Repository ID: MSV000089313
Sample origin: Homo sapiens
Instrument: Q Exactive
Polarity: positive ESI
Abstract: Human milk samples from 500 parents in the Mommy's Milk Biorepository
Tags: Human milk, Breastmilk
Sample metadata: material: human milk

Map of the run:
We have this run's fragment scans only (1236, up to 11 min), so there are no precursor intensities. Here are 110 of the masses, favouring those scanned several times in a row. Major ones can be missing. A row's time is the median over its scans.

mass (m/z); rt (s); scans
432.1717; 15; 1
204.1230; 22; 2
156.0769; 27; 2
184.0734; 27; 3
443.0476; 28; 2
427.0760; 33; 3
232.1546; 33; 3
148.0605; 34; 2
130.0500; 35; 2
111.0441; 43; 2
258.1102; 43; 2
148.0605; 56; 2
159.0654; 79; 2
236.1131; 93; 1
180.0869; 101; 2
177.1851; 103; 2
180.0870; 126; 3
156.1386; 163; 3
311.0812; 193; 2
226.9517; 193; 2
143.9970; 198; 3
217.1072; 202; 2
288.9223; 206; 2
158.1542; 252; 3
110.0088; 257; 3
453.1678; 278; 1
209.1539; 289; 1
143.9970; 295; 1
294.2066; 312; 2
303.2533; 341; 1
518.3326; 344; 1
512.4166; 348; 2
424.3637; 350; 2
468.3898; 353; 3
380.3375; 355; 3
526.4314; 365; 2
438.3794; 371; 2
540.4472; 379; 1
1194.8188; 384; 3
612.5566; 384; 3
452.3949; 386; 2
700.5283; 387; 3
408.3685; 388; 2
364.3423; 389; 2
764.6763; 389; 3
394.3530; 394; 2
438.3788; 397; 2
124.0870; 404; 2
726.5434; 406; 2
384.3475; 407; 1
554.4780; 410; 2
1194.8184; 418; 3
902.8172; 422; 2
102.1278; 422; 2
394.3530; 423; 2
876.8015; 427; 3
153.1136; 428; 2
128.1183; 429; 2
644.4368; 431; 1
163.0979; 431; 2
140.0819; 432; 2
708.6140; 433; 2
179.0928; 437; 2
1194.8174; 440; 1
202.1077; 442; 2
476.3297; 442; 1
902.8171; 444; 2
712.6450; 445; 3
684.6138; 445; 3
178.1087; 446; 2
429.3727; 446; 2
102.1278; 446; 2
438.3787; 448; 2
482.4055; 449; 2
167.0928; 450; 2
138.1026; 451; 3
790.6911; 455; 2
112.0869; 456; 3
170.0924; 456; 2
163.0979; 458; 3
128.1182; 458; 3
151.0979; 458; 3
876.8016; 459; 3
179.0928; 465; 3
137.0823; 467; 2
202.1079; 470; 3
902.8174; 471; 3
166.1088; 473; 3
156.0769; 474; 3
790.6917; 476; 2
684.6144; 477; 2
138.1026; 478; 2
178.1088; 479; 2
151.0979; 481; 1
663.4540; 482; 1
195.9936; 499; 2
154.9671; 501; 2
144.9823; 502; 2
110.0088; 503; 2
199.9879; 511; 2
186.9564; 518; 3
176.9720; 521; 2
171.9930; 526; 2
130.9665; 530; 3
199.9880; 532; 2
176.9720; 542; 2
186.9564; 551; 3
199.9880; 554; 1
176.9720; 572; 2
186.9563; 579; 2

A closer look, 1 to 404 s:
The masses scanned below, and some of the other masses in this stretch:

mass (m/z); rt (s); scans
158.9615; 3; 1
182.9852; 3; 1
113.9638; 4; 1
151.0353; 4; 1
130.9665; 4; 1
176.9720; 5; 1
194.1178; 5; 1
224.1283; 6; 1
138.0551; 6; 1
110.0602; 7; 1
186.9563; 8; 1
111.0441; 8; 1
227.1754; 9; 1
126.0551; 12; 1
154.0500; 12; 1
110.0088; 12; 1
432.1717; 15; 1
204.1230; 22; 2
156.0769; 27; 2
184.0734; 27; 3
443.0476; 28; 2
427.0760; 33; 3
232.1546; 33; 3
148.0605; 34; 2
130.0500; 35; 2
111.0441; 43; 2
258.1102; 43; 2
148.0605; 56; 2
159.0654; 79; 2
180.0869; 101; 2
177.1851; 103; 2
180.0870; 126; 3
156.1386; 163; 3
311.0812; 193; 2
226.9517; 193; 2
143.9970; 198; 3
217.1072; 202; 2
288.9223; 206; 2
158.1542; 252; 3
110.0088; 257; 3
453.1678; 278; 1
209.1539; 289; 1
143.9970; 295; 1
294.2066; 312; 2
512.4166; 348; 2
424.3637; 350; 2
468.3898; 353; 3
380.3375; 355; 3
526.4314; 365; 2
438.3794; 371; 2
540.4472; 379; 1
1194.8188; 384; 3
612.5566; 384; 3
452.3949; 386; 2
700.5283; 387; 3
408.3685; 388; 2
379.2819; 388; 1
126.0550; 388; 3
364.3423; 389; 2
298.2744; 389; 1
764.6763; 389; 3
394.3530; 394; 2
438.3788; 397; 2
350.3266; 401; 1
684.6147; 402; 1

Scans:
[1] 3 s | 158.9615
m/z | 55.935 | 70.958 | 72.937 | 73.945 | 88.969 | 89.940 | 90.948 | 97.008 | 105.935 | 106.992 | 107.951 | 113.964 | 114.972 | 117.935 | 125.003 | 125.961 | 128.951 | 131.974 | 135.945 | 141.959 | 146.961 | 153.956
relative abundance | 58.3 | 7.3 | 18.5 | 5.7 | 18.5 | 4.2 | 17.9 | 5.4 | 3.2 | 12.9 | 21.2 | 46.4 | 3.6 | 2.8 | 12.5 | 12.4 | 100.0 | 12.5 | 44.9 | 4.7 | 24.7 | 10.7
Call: Likely salt cluster ion.

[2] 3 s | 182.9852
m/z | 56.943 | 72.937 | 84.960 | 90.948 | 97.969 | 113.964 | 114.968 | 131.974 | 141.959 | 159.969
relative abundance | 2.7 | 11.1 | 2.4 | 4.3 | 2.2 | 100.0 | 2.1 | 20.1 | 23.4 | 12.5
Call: Likely inorganic or metal-containing ion.

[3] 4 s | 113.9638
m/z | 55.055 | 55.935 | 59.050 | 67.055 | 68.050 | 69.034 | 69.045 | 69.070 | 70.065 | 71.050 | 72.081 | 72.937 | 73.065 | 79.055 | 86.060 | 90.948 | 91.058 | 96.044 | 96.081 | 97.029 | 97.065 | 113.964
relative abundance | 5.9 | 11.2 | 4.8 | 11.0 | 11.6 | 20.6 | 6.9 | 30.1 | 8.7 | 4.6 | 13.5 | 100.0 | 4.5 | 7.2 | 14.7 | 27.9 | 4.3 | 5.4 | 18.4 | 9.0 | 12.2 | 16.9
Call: Probably not a sample metabolite as such: iron adduct ion, FeC2H4NO+.

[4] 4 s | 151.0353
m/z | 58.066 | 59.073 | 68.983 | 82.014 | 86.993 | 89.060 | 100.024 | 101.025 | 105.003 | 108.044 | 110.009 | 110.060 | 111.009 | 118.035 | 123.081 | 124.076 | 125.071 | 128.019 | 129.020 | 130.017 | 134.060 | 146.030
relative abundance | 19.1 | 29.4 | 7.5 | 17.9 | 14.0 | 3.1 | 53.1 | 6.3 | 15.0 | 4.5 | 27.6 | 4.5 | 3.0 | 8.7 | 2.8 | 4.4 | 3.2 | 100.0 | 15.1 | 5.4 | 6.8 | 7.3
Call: Probably not a sample metabolite as such: magnesium adduct ion, MgC5H7N2O2+. This scan alone may not settle the call.

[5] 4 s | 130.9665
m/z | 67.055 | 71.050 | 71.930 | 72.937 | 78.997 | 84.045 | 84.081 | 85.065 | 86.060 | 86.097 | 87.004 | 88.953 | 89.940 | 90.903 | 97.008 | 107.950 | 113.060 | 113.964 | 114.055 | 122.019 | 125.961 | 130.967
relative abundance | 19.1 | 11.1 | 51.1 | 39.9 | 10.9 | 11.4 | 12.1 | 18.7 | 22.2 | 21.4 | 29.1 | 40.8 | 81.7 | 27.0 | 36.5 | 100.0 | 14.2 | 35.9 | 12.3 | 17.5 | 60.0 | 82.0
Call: Probably not a sample metabolite as such: iron adduct ion, FeC2H5NO2+.

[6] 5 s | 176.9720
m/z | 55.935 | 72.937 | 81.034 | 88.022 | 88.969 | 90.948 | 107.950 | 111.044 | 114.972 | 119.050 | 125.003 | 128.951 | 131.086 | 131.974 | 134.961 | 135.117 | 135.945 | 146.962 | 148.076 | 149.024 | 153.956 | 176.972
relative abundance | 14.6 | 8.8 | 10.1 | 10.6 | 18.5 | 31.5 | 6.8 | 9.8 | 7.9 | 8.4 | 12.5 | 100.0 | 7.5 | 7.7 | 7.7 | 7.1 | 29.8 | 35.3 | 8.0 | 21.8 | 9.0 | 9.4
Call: Probably not a sample metabolite as such: iron adduct ion, FeC3H7NO4+.

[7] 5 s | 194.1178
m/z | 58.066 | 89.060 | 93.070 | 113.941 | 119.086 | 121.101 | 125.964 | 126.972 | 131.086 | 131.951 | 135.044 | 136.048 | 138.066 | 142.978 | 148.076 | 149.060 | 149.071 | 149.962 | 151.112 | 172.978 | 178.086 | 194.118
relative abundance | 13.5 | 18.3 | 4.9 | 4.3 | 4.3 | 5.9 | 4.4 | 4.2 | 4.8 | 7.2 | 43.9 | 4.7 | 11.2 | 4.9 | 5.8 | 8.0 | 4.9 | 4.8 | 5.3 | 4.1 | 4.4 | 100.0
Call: C11H16NO2+; most likely C11H15NO2 as [M+H]+. No structure assigned.
Peak formulas, by exact mass:
  58.066 C3H8N+
  93.070 C7H9+
  119.086 C9H11+ loss of C2H5NO2
  121.101 C9H13+ loss of C2H3NO2
  131.086 C10H11+ loss of CH5NO2
  135.044 C8H7O2+ loss of C3H9N
  148.076 C9H10NO+ loss of C2H6O
  149.060 C9H9O2+ loss of C2H7N
  151.112 C10H15O+ loss of HNCO
  178.086 C10H12NO2+ loss of CH4
  194.118 precursor
Structure candidates for C11H15NO2 [M+H]+, most likely first:
  1,3-Benzodioxolylbutanamine, CCC(N)Cc1ccc2c(c1)OCO2, p=14%
  CC(N)CCc1ccc2cc1OCO2, p=11%
  N-(1,3-benzodioxol-5-ylmethyl)-N-methylethanamine, CCN(C)Cc1ccc2c(c1)OCO2, p=5%
  none of these, p=70%

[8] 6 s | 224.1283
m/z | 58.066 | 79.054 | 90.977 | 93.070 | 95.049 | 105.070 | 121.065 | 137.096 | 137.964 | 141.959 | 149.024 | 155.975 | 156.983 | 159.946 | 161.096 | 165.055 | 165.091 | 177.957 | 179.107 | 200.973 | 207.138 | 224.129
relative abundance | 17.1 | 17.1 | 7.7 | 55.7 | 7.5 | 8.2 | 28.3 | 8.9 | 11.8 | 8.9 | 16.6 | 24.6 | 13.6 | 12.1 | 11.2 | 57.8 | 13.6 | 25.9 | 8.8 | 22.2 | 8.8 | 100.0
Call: Tentative composition C12H18NO3+.
Peak formulas, by exact mass:
  58.066 C3H8N+
  79.054 C6H7+
  93.070 C7H9+
  95.049 C6H7O+
  105.070 C8H9+
  121.065 C8H9O+
  137.096 C9H13O+ loss of C3H5NO2
  161.096 C11H13O+ loss of CH5NO2
  165.055 C9H9O3+ loss of C3H9N
  165.091 C10H13O2+ loss of C2H5NO
  179.107 C11H15O2+ loss of CH3NO
  224.129 precursor

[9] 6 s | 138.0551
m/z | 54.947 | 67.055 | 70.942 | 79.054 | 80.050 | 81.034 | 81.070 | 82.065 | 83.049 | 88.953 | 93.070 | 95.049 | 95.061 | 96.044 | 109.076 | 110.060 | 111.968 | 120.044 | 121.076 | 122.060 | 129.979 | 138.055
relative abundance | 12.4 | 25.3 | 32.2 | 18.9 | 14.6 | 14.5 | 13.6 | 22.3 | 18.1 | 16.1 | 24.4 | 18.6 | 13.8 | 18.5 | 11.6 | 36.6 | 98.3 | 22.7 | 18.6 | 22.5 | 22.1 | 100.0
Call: Composition C7H8NO2+; not identified further.

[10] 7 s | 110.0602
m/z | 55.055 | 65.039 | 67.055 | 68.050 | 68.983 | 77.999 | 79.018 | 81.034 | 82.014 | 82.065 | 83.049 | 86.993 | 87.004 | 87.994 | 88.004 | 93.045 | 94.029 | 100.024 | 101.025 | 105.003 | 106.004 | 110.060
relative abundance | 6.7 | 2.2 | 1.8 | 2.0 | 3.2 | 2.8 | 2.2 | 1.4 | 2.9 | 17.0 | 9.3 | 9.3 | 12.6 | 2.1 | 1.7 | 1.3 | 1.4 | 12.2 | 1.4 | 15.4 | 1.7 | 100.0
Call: Composition C6H8NO+; not identified further. This scan alone may not settle the call.

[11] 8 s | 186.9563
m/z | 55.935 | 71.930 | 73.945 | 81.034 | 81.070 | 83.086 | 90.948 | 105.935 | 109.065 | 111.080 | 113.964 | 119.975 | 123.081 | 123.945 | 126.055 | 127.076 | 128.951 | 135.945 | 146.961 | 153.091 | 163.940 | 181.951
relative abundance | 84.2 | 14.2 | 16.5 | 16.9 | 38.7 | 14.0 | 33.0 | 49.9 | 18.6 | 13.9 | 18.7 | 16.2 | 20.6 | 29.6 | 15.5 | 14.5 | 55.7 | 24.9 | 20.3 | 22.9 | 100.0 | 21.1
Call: Likely inorganic or metal-containing ion.

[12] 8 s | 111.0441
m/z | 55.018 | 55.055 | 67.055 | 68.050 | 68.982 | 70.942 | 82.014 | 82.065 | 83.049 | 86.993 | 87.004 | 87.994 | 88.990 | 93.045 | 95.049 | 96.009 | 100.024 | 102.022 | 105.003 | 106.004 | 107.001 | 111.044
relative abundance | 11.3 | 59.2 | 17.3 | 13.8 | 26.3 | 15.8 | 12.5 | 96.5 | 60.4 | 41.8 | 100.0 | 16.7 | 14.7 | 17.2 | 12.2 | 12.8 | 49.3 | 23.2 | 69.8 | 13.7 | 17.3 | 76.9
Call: Neutral losses: CO to 83.049, CO2 to 67.055. Small ions: 95.049 C6H7O+, 83.049 C5H7O+, 67.055 C5H7+.

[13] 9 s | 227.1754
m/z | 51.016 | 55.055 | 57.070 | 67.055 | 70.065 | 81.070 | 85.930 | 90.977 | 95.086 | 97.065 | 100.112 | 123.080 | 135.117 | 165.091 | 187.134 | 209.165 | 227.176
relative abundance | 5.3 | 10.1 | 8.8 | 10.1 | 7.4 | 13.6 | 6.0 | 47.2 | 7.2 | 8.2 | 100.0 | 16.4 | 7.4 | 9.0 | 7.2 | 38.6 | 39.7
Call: Tentative composition C12H23N2O2+.
Peak formulas, by exact mass:
  55.055 C4H7+
  57.070 C4H9+
  67.055 C5H7+
  70.065 C4H8N+
  81.070 C6H9+
  95.086 C7H11+
  97.065 C6H9O+
  100.112 C6H14N+
  123.080 C8H11O+
  135.117 C10H15+ loss of C2H8N2O2
  209.165 C12H21N2O+ loss of H2O
  227.176 precursor
Structure candidates for C12H22N2O2 [M+H]+, most likely first:
  1,8-diazacyclotetradecane-2,7-dione, O=C1CCCCC(=O)NCCCCCCN1, p=17%
  3-(2-methylbutyl)-6-propan-2-ylpiperazine-2,5-dione, CCC(C)CC1NC(=O)C(C(C)C)NC1=O, p=4%
  3-pentyl-6-propan-2-ylpiperazine-2,5-dione, CCCCCC1NC(=O)C(C(C)C)NC1=O, p=4%
  none of these, p=75%

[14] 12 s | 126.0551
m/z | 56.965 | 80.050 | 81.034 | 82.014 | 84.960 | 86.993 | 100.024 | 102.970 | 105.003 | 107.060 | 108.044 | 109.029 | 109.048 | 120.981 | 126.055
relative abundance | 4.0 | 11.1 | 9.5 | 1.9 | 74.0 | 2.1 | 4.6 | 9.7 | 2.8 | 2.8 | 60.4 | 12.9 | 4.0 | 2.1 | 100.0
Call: C6H8NO2+; most likely C6H7NO2 as [M+H]+. No structure assigned.
Peak formulas, by exact mass:
  80.050 C5H6N+ loss of CH2O2
  81.034 C5H5O+ loss of CH3NO
  108.044 C6H6NO+ loss of H2O
  109.029 C6H5O2+ loss of NH3
  126.055 precursor
Structure candidates for C6H7NO2 [M+H]+, most likely first:
  4-aminobenzene-1,3-diol, Nc1ccc(O)cc1O, p=11%
  4-Aminocatechol, Nc1ccc(O)c(O)c1, p=11%
  3-aminobenzene-1,2-diol, Nc1cccc(O)c1O, p=7%
  2-aminobenzene-1,3-diol, Nc1c(O)cccc1O, p=5%
  aminohydroquinone, Nc1cc(O)ccc1O, p=4%
  none of these, p=62%

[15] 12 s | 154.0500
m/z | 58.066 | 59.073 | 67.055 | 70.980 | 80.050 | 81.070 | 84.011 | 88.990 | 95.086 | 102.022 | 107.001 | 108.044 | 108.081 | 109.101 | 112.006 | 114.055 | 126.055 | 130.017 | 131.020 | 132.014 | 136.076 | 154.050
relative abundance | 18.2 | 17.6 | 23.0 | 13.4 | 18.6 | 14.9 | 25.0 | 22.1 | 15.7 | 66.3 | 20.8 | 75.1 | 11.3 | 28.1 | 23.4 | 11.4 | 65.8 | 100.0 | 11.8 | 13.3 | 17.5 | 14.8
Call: Neutral losses: CO to 126.055, CH2O2 to 108.044, C2H2O3 to 80.050. Small ions: 126.055 C6H8NO2+, 114.055 C5H8NO2+, 108.044 C6H6NO+, 80.050 C5H6N+, 67.055 C5H7+.

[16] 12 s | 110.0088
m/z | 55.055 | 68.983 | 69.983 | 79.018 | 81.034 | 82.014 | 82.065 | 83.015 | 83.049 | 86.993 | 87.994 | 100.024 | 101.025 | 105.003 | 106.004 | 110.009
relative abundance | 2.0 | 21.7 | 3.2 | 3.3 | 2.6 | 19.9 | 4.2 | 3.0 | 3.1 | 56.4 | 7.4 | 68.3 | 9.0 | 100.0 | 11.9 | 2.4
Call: Probably not a sample metabolite as such: magnesium adduct ion, MgC3H4NO2+.

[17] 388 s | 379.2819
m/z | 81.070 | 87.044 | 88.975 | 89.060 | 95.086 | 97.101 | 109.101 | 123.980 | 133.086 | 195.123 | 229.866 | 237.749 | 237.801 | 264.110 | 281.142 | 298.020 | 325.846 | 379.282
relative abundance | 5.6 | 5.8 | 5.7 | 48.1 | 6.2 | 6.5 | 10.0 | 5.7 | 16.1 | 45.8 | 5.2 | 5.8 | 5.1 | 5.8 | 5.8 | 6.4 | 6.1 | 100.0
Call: C21H40NaO4+; most likely C21H40O4 as [M+Na]+. No structure assigned.
Peak formulas, by exact mass:
  81.070 C6H9+
  87.044 C4H7O2+
  95.086 C7H11+
  97.101 C7H13+
  109.101 C8H13+
  379.282 precursor

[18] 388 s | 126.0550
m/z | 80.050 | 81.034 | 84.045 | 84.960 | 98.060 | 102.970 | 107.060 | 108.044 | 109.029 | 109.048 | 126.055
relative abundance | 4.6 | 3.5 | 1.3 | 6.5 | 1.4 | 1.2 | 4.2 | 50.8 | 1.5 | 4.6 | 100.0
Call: C6H8NO2+; most likely C6H7NO2 as [M+H]+. No structure assigned. Class: Phenols.
Peak formulas, by exact mass:
  80.050 C5H6N+ loss of CH2O2
  81.034 C5H5O+ loss of CH3NO
  108.044 C6H6NO+ loss of H2O
  126.055 precursor
Structure candidates for C6H7NO2 [M+H]+, most likely first:
  4-aminobenzene-1,3-diol, Nc1ccc(O)cc1O, p=11%
  4-Aminocatechol, Nc1ccc(O)c(O)c1, p=11%
  3-aminobenzene-1,2-diol, Nc1cccc(O)c1O, p=7%
  2-aminobenzene-1,3-diol, Nc1c(O)cccc1O, p=5%
  aminohydroquinone, Nc1cc(O)ccc1O, p=4%
  none of these, p=62%

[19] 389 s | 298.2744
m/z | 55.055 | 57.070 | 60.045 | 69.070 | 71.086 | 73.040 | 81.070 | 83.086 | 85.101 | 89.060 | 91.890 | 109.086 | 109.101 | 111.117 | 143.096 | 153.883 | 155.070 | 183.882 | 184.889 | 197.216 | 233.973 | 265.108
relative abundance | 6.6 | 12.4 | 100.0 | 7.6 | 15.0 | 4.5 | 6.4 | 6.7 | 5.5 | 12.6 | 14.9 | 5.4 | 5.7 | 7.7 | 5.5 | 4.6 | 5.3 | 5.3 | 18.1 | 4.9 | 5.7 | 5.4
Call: Composition C18H36NO2+; not identified further.
Peak formulas, by exact mass:
  55.055 C4H7+
  57.070 C4H9+
  60.045 C2H6NO+
  69.070 C5H9+
  71.086 C5H11+
  81.070 C6H9+
  83.086 C6H11+
  85.101 C6H13+
  109.101 C8H13+
  111.117 C8H15+
Structure candidates for C18H35NO2 [M+H]+, most likely first:
  N-(2-oxoethyl)hexadecanamide, CCCCCCCCCCCCCCCC(=O)NCC=O, p=14%
  none of these, p=86%

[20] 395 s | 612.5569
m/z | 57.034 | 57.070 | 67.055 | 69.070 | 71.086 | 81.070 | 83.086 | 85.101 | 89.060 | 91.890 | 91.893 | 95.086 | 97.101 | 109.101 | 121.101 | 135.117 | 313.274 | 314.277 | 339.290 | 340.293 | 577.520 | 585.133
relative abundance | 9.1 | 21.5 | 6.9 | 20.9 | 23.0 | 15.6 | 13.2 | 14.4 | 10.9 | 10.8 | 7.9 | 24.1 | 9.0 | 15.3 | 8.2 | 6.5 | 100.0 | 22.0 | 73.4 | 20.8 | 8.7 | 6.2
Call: [M+NH4]+ of DG 16:0_18:1, C37H70O5 (rule-based lipid annotation).
Peak formulas, by exact mass:
  57.034 C3H5O+
  57.070 C4H9+
  67.055 C5H7+
  69.070 C5H9+
  71.086 C5H11+
  81.070 C6H9+
  83.086 C6H11+
  85.101 C6H13+
  95.086 C7H11+
  97.101 C7H13+
  109.101 C8H13+
  121.101 C9H13+
  135.117 C10H15+
  313.274 C19H37O3+
  339.290 C21H39O3+
  577.520 C37H69O4+ loss of H2O + NH3

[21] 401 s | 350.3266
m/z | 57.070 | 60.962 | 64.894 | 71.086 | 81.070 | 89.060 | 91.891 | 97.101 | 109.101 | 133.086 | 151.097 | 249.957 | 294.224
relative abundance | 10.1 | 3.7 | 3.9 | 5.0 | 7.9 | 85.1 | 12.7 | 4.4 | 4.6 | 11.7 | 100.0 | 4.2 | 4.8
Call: C19H44NO4+; most likely C19H40O4 as [M+NH4]+. No structure assigned.
Peak formulas, by exact mass:
  57.070 C4H9+
  71.086 C5H11+
  81.070 C6H9+
  97.101 C7H13+
  109.101 C8H13+
  151.097 C6H15O4+
Structure candidates for C19H40O4 [M+NH4]+, most likely first:
  2-[2-(2-tridecoxyethoxy)ethoxy]ethanol, CCCCCCCCCCCCCOCCOCCOCCO, p=50%
  2-[2-(2-tridecan-2-yloxyethoxy)ethoxy]ethanol, CCCCCCCCCCCC(C)OCCOCCOCCO, p=9%
  none of these, p=41%

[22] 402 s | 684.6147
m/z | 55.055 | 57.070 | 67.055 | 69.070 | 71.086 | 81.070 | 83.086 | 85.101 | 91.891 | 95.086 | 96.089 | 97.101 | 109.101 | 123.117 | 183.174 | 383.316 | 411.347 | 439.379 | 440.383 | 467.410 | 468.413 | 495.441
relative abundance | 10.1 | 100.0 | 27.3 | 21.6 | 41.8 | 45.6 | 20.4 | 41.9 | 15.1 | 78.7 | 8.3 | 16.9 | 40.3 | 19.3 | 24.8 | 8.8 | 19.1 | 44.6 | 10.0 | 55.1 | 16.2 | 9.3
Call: Lipid: TG 38:0 (C41H78O6, [M+NH4]+).
Peak formulas, by exact mass:
  55.055 C4H7+
  57.070 C4H9+
  67.055 C5H7+
  69.070 C5H9+
  71.086 C5H11+
  81.070 C6H9+
  83.086 C6H11+
  85.101 C6H13+
  95.086 C7H11+
  97.101 C7H13+
  109.101 C8H13+
  123.117 C9H15+
  183.174 C12H23O+
  383.316 C23H43O4+
  411.347 C25H47O4+
  439.379 C27H51O4+
  467.410 C29H55O4+
  495.441 C31H59O4+

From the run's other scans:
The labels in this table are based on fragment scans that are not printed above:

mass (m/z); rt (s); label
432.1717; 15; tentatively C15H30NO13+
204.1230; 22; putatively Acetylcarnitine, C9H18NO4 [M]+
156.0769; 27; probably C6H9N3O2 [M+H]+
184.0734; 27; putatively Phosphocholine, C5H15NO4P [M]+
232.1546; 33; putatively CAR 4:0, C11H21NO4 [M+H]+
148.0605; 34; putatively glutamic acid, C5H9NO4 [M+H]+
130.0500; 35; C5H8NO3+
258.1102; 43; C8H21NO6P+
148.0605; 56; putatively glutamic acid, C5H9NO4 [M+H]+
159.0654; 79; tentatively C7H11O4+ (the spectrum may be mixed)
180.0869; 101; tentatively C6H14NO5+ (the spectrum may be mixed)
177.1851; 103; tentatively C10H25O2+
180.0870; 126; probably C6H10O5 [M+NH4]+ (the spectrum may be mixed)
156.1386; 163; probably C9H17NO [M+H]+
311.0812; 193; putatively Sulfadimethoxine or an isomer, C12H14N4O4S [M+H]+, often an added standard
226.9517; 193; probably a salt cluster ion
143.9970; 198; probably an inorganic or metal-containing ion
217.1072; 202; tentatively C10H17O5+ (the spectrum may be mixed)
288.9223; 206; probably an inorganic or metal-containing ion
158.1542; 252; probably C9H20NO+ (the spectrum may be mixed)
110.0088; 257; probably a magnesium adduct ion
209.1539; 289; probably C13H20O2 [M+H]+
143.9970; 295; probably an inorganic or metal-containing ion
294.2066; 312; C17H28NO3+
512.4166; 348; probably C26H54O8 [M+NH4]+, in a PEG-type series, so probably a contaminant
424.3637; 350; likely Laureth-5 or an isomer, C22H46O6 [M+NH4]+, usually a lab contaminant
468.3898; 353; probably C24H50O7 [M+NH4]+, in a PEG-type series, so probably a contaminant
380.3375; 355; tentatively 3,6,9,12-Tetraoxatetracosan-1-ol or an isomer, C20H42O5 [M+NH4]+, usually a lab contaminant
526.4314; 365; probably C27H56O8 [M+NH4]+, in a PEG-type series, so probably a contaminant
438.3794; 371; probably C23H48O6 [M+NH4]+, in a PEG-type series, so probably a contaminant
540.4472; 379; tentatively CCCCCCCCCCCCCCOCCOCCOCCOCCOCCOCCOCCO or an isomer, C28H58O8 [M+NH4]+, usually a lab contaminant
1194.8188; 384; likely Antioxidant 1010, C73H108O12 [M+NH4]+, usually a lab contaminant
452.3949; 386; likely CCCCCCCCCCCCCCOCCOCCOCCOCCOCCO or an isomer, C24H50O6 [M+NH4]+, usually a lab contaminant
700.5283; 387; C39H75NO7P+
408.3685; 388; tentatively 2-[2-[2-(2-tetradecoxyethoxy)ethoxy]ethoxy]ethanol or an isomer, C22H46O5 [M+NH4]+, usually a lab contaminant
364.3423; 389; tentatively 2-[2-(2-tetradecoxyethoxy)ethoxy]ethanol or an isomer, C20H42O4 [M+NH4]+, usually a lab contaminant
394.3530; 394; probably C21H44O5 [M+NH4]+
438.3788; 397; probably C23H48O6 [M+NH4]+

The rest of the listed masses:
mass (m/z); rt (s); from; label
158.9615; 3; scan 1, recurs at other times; probably a salt cluster ion (perhaps background, or a peak's tail)
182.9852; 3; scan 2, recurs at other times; probably an inorganic or metal-containing ion (perhaps background, or a peak's tail)
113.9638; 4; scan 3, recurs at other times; probably an iron adduct ion (perhaps background, or a peak's tail)
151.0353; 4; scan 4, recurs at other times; probably a magnesium adduct ion (perhaps background, or a peak's tail)
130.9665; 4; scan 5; probably an iron adduct ion
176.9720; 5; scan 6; probably an iron adduct ion
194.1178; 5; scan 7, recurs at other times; probably C11H15NO2 [M+H]+ (perhaps background, or a peak's tail)
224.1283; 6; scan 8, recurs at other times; tentatively C12H18NO3+ (perhaps background, or a peak's tail)
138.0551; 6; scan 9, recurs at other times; probably C7H8NO2+ (perhaps background, or a peak's tail)
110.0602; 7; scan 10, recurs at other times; probably C6H8NO+ (perhaps background, or a peak's tail)
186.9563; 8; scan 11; probably an inorganic or metal-containing ion
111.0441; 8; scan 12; not assigned
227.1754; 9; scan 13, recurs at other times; tentatively C12H23N2O2+ (perhaps background, or a peak's tail)
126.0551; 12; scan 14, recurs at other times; probably C6H7NO2 [M+H]+ (perhaps background, or a peak's tail)
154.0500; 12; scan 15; not assigned
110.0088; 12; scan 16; probably a magnesium adduct ion
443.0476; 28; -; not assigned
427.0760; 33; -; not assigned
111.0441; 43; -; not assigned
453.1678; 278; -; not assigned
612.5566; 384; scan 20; DG 16:0_18:1, C37H70O5 [M+NH4]+
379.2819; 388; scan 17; probably C21H40O4 [M+Na]+
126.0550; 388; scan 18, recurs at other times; probably C6H7NO2 [M+H]+ (perhaps background, or a peak's tail)
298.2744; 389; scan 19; C18H36NO2+
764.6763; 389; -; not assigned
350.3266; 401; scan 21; probably C19H40O4 [M+NH4]+
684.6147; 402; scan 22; TG 38:0, C41H78O6 [M+NH4]+